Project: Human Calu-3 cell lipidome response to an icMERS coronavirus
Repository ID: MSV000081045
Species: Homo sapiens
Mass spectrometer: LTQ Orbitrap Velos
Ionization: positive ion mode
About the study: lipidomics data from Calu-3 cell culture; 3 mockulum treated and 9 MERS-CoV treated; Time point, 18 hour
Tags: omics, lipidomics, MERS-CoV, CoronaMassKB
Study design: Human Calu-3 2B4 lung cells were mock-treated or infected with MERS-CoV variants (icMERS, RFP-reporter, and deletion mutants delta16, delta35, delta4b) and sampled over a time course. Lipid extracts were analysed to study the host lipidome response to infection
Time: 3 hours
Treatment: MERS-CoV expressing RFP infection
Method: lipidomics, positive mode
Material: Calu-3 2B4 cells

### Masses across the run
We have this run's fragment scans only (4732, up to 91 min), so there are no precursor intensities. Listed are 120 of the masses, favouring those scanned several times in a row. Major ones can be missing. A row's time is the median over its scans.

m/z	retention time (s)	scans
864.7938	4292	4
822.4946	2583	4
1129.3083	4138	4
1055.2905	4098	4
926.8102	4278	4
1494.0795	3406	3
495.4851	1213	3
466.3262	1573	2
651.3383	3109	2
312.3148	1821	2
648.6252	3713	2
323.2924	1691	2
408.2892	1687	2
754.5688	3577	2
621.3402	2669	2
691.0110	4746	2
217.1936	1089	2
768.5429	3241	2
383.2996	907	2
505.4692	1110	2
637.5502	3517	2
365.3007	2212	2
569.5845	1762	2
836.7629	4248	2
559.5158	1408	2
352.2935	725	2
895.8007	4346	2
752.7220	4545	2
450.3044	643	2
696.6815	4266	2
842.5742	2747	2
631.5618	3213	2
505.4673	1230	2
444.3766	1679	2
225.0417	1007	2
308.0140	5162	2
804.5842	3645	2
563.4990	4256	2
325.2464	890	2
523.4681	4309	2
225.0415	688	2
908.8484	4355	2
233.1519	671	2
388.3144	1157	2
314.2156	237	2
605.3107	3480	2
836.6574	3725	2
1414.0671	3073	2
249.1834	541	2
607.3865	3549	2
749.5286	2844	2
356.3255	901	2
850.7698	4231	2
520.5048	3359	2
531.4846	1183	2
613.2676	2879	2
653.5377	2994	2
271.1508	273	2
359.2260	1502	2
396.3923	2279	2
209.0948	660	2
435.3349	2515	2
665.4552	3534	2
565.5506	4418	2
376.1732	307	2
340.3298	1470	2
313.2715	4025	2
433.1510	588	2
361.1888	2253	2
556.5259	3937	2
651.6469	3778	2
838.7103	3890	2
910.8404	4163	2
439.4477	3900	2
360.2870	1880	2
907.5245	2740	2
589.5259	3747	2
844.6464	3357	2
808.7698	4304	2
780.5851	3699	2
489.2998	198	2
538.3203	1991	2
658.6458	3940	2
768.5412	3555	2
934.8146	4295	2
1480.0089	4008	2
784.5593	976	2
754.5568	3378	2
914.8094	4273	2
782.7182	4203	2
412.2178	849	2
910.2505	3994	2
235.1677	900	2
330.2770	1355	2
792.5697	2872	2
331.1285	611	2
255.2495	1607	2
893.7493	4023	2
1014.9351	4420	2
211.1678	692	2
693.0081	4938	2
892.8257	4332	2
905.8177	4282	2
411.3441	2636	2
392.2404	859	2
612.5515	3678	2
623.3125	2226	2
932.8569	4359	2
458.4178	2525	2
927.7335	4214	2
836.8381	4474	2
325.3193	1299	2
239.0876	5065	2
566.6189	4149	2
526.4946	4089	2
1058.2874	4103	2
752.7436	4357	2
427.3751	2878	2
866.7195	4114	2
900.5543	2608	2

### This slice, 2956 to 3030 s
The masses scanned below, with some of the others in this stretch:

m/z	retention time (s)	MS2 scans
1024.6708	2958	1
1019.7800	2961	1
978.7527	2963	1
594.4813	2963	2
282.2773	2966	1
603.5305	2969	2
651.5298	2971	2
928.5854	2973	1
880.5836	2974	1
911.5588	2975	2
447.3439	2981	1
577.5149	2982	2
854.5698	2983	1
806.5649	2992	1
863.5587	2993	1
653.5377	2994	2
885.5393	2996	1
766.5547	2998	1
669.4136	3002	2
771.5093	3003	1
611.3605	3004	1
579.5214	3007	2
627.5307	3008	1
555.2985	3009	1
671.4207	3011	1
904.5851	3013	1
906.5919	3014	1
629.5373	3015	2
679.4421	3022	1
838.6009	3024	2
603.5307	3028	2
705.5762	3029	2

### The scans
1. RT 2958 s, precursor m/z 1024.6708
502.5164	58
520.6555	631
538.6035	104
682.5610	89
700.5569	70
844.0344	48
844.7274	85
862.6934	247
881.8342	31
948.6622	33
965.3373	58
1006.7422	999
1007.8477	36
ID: Ion formula probably C52H98NO18+. This scan alone may not settle the call. Much of the strong signal is not assigned to this ion.

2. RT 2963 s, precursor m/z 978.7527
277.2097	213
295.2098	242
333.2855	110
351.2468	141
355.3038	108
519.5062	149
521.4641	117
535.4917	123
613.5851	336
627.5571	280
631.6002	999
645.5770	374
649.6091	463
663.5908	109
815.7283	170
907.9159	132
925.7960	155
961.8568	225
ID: Ion formula probably C57H104NO11+. Class: Glycerolipids. This scan alone may not settle the call.
Peaks:
295.2098 = C14H31O6+
627.5571 = C41H73NO3+•
631.6002 = C42H79O3+
649.6091 = C42H81O4+
663.5908 = C42H79O5+

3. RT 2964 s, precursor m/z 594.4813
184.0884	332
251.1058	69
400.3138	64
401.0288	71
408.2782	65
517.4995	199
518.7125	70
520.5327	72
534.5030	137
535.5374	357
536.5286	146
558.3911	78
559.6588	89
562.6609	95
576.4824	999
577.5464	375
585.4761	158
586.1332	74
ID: Composition C32H69NO6P+; not identified further. This scan alone may not settle the call.

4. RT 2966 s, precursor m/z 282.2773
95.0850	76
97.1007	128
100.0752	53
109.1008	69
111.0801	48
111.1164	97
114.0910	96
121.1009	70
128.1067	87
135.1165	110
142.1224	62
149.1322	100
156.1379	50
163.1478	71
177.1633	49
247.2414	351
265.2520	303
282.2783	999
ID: A weak lead: FA 18:1 amide, C18H35NO, [M+H]+.
Peaks:
95.0850 = C7H11+ (C11H25NO lost)
97.1007 = C7H13+ (C11H23NO lost)
100.0752 = C5H10NO+ (C13H26 lost)
109.1008 = C8H13+ (C10H23NO lost)
111.0801 = C7H11O+ (C11H25N lost)
111.1164 = C8H15+ (C10H21NO lost)
114.0910 = C6H12NO+ (C12H24 lost)
121.1009 = C9H13+
128.1067 = C7H14NO+ (C11H22 lost)
135.1165 = C10H15+
142.1224 = C8H16NO+ (C10H20 lost)
149.1322 = C11H17+
156.1379 = C9H18NO+ (C9H18 lost)
247.2414 = C18H31+ (H2O + NH3 lost)
265.2520 = C18H33O+ (NH3 lost)
282.2783 = precursor

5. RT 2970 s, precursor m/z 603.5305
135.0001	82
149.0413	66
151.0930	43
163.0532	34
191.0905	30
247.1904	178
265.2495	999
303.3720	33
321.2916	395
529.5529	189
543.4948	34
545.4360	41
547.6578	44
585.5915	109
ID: Ion formula probably C39H71O4+.

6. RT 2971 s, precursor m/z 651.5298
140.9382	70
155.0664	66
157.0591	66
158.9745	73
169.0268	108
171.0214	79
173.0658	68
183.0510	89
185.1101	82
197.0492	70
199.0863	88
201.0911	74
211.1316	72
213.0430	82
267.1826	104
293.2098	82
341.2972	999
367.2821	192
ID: Composition C43H71O4+; not identified further. This scan alone may not settle the call. Much of the strong signal is not assigned to this ion.

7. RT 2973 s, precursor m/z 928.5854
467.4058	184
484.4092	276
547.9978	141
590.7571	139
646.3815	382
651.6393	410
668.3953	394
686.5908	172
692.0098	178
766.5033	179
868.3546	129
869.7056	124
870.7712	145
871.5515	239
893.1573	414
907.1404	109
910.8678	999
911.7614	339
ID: Ion formula probably C49H87NO13P+.

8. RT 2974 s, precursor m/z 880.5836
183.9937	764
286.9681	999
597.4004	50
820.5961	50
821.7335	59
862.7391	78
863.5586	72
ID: Ion formula probably C45H87NO13P+. Another ion of the same compound would help confirm this.

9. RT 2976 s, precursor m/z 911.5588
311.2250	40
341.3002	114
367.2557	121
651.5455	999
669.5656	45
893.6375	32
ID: A weak lead: PI 40:6, C49H83O13P, [M+H]+. This scan alone may not settle the call.
Peaks:
651.5455 = C40H76O4P+
669.5656 = C40H77O7+

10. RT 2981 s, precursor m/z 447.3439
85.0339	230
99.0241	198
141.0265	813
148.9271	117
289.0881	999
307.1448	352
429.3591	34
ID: Ion formula probably C28H47O4+. This scan alone may not settle the call. Much of the strong signal is not assigned to this ion.

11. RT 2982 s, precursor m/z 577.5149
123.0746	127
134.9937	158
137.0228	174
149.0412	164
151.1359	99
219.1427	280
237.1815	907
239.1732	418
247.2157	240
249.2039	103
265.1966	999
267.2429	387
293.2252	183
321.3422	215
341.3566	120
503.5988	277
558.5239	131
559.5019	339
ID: Ion formula probably C37H69O4+.

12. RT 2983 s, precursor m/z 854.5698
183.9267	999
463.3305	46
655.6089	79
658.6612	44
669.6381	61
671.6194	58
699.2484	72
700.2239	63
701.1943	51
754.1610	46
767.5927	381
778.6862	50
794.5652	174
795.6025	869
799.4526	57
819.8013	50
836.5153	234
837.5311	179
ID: Ion formula probably C43H85NO13P+. Another ion of the same compound would help confirm this.

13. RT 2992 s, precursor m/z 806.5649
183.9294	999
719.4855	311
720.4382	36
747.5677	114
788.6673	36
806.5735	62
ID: Ion formula probably C46H81NO8P+. This scan alone may not settle the call. Much of the strong signal is not assigned to this ion.

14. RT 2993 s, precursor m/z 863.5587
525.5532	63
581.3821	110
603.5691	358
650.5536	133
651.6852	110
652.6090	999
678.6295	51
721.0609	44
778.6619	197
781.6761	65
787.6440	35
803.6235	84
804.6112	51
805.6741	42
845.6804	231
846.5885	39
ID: Ion formula probably C45H84O13P+. Another ion of the same compound would help confirm this. Much of the strong signal is not assigned to this ion.

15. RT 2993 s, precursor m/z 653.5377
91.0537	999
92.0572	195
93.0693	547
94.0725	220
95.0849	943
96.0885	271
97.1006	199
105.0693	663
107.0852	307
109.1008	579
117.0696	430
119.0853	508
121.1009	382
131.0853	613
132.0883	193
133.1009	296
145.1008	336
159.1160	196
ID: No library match. No formula scored well. Low-mass fragments fit 159.1160 C12H15+, 145.1008 C11H13+, 133.1009 C10H13+, 131.0853 C10H11+, 121.1009 C9H13+, 119.0853 C9H11+, 117.0696 C9H9+, 109.1008 C8H13+, 107.0852 C8H11+, 105.0693 C8H9+, 97.1006 C7H13+, 95.0849 C7H11+, 93.0693 C7H9+, 91.0537 C7H7+. Often a marker: 91.0537 (benzyl or tropylium); isomers are possible.

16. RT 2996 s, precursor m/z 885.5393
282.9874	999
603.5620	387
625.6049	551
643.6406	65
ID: Composition C45H83NaO13P+; not identified further. This scan alone may not settle the call.

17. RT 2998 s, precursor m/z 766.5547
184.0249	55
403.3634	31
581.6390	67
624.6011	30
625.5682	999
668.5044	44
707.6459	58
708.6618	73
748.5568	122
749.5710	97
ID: Ion formula probably C40H81NO10P+.
Peaks:
625.5682 = C39H78O3P+ (CH3NO7 lost)

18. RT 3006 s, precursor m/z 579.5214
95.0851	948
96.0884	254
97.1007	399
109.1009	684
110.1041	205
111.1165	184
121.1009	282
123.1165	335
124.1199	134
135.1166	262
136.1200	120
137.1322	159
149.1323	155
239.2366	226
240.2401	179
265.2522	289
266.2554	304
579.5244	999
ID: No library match. Candidate ion formulas, none certain: C39H67N2O+ 0.16. Low-mass fragments fit 149.1323 C11H17+, 137.1322 C10H17+, 135.1166 C10H15+, 123.1165 C9H15+, 121.1009 C9H13+, 111.1165 C8H15+, 109.1009 C8H13+, 97.1007 C7H13+, 95.0851 C7H11+.

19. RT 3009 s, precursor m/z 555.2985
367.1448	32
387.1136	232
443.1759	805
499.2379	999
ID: C36H44O3P+; most likely C36H43O3P as [M+H]+. No structure assigned. Class: Benzene and substituted derivatives.
Peaks:
387.1136 = C24H20O3P+ (C12H24 lost)
443.1759 = C28H28O3P+ (C8H16 lost)
499.2379 = C32H36O3P+ (C4H8 lost)

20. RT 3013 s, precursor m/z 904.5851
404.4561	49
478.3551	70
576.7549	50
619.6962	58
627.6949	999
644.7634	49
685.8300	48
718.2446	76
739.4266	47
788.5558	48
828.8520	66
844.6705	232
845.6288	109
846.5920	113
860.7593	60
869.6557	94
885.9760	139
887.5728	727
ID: Ion formula probably C47H87NO13P+. This scan alone may not settle the call. Much of the strong signal is not assigned to this ion.

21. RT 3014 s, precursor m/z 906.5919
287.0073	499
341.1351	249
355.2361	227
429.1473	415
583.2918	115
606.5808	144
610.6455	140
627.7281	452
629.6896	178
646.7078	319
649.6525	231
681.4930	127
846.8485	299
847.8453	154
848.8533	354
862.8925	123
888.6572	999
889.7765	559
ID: Ion formula probably C47H87NO13P+. The selected precursor is its M+2 isotope peak.

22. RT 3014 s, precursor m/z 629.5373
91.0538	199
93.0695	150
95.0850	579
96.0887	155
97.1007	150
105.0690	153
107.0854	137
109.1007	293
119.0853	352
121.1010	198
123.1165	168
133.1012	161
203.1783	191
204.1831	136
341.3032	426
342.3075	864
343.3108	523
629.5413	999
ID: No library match. No formula scored well. Low-mass fragments fit 133.1012 C10H13+, 123.1165 C9H15+, 121.1010 C9H13+, 119.0853 C9H11+, 109.1007 C8H13+, 107.0854 C8H11+, 105.0690 C8H9+, 97.1007 C7H13+, 95.0850 C7H11+, 93.0695 C7H9+, 91.0538 C7H7+. Often a marker: 91.0538 (benzyl or tropylium); isomers are possible.

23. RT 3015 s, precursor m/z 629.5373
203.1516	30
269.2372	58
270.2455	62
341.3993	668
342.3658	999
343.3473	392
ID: Ion formula probably C41H71O4+. The selected precursor is its M+2 isotope peak.

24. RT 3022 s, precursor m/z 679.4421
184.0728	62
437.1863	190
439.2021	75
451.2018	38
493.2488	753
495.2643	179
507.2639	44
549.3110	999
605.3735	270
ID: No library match. Candidate ion formulas, none certain: C44H59N2O4+ 0.26.

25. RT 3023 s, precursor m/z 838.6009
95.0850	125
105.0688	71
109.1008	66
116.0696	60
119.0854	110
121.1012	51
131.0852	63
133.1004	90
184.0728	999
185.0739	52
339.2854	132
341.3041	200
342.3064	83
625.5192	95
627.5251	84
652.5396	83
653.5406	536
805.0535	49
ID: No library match. No formula scored well. Low-mass fragments fit 133.1004 C10H13+, 131.0852 C10H11+, 121.1012 C9H13+, 119.0854 C9H11+, 109.1008 C8H13+, 95.0850 C7H11+.

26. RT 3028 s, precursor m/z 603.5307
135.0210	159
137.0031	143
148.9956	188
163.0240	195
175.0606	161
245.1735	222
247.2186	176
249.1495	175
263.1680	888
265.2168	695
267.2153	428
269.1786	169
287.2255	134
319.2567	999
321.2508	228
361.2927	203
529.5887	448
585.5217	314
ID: Ion formula probably C39H71O4+.

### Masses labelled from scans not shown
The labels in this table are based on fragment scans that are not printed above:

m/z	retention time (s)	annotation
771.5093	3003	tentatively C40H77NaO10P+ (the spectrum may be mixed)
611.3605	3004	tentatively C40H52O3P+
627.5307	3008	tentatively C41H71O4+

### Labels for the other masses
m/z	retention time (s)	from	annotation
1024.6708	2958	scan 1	tentatively C52H98NO18+ (the spectrum may be mixed)
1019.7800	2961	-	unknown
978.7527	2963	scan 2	tentatively C57H104NO11+
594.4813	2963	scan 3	probably C32H69NO6P+
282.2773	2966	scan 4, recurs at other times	tentatively FA 18:1 amide, C18H35NO [M+H]+, usually a lab contaminant (perhaps background, or a peak's tail)
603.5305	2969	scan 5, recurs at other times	tentatively C39H71O4+ (perhaps background, or a peak's tail)
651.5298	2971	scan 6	probably C43H71O4+ (the spectrum may be mixed)
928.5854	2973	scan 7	tentatively C49H87NO13P+
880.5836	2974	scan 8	tentatively C45H87NO13P+
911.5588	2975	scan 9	tentatively PI 40:6, C49H83O13P [M+H]+
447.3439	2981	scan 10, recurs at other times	tentatively C28H47O4+ (the spectrum may be mixed) (perhaps background, or a peak's tail)
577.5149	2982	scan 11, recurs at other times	tentatively C37H69O4+ (perhaps background, or a peak's tail)
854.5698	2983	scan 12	tentatively C43H85NO13P+
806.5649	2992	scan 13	tentatively C46H81NO8P+ (the spectrum may be mixed)
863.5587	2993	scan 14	tentatively C45H84O13P+ (the spectrum may be mixed)
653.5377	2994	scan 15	unknown
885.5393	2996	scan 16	probably C45H83NaO13P+
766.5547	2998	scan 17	tentatively C40H81NO10P+
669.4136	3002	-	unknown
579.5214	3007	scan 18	unknown
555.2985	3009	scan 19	probably C36H43O3P [M+H]+
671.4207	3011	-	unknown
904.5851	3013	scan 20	tentatively C47H87NO13P+ (the spectrum may be mixed)
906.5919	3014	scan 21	perhaps an isotope peak of C47H87NO13P+
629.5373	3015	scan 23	perhaps an isotope peak of C41H71O4+
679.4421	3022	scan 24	unknown
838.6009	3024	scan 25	unknown
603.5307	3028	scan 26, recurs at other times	tentatively C39H71O4+ (perhaps background, or a peak's tail)
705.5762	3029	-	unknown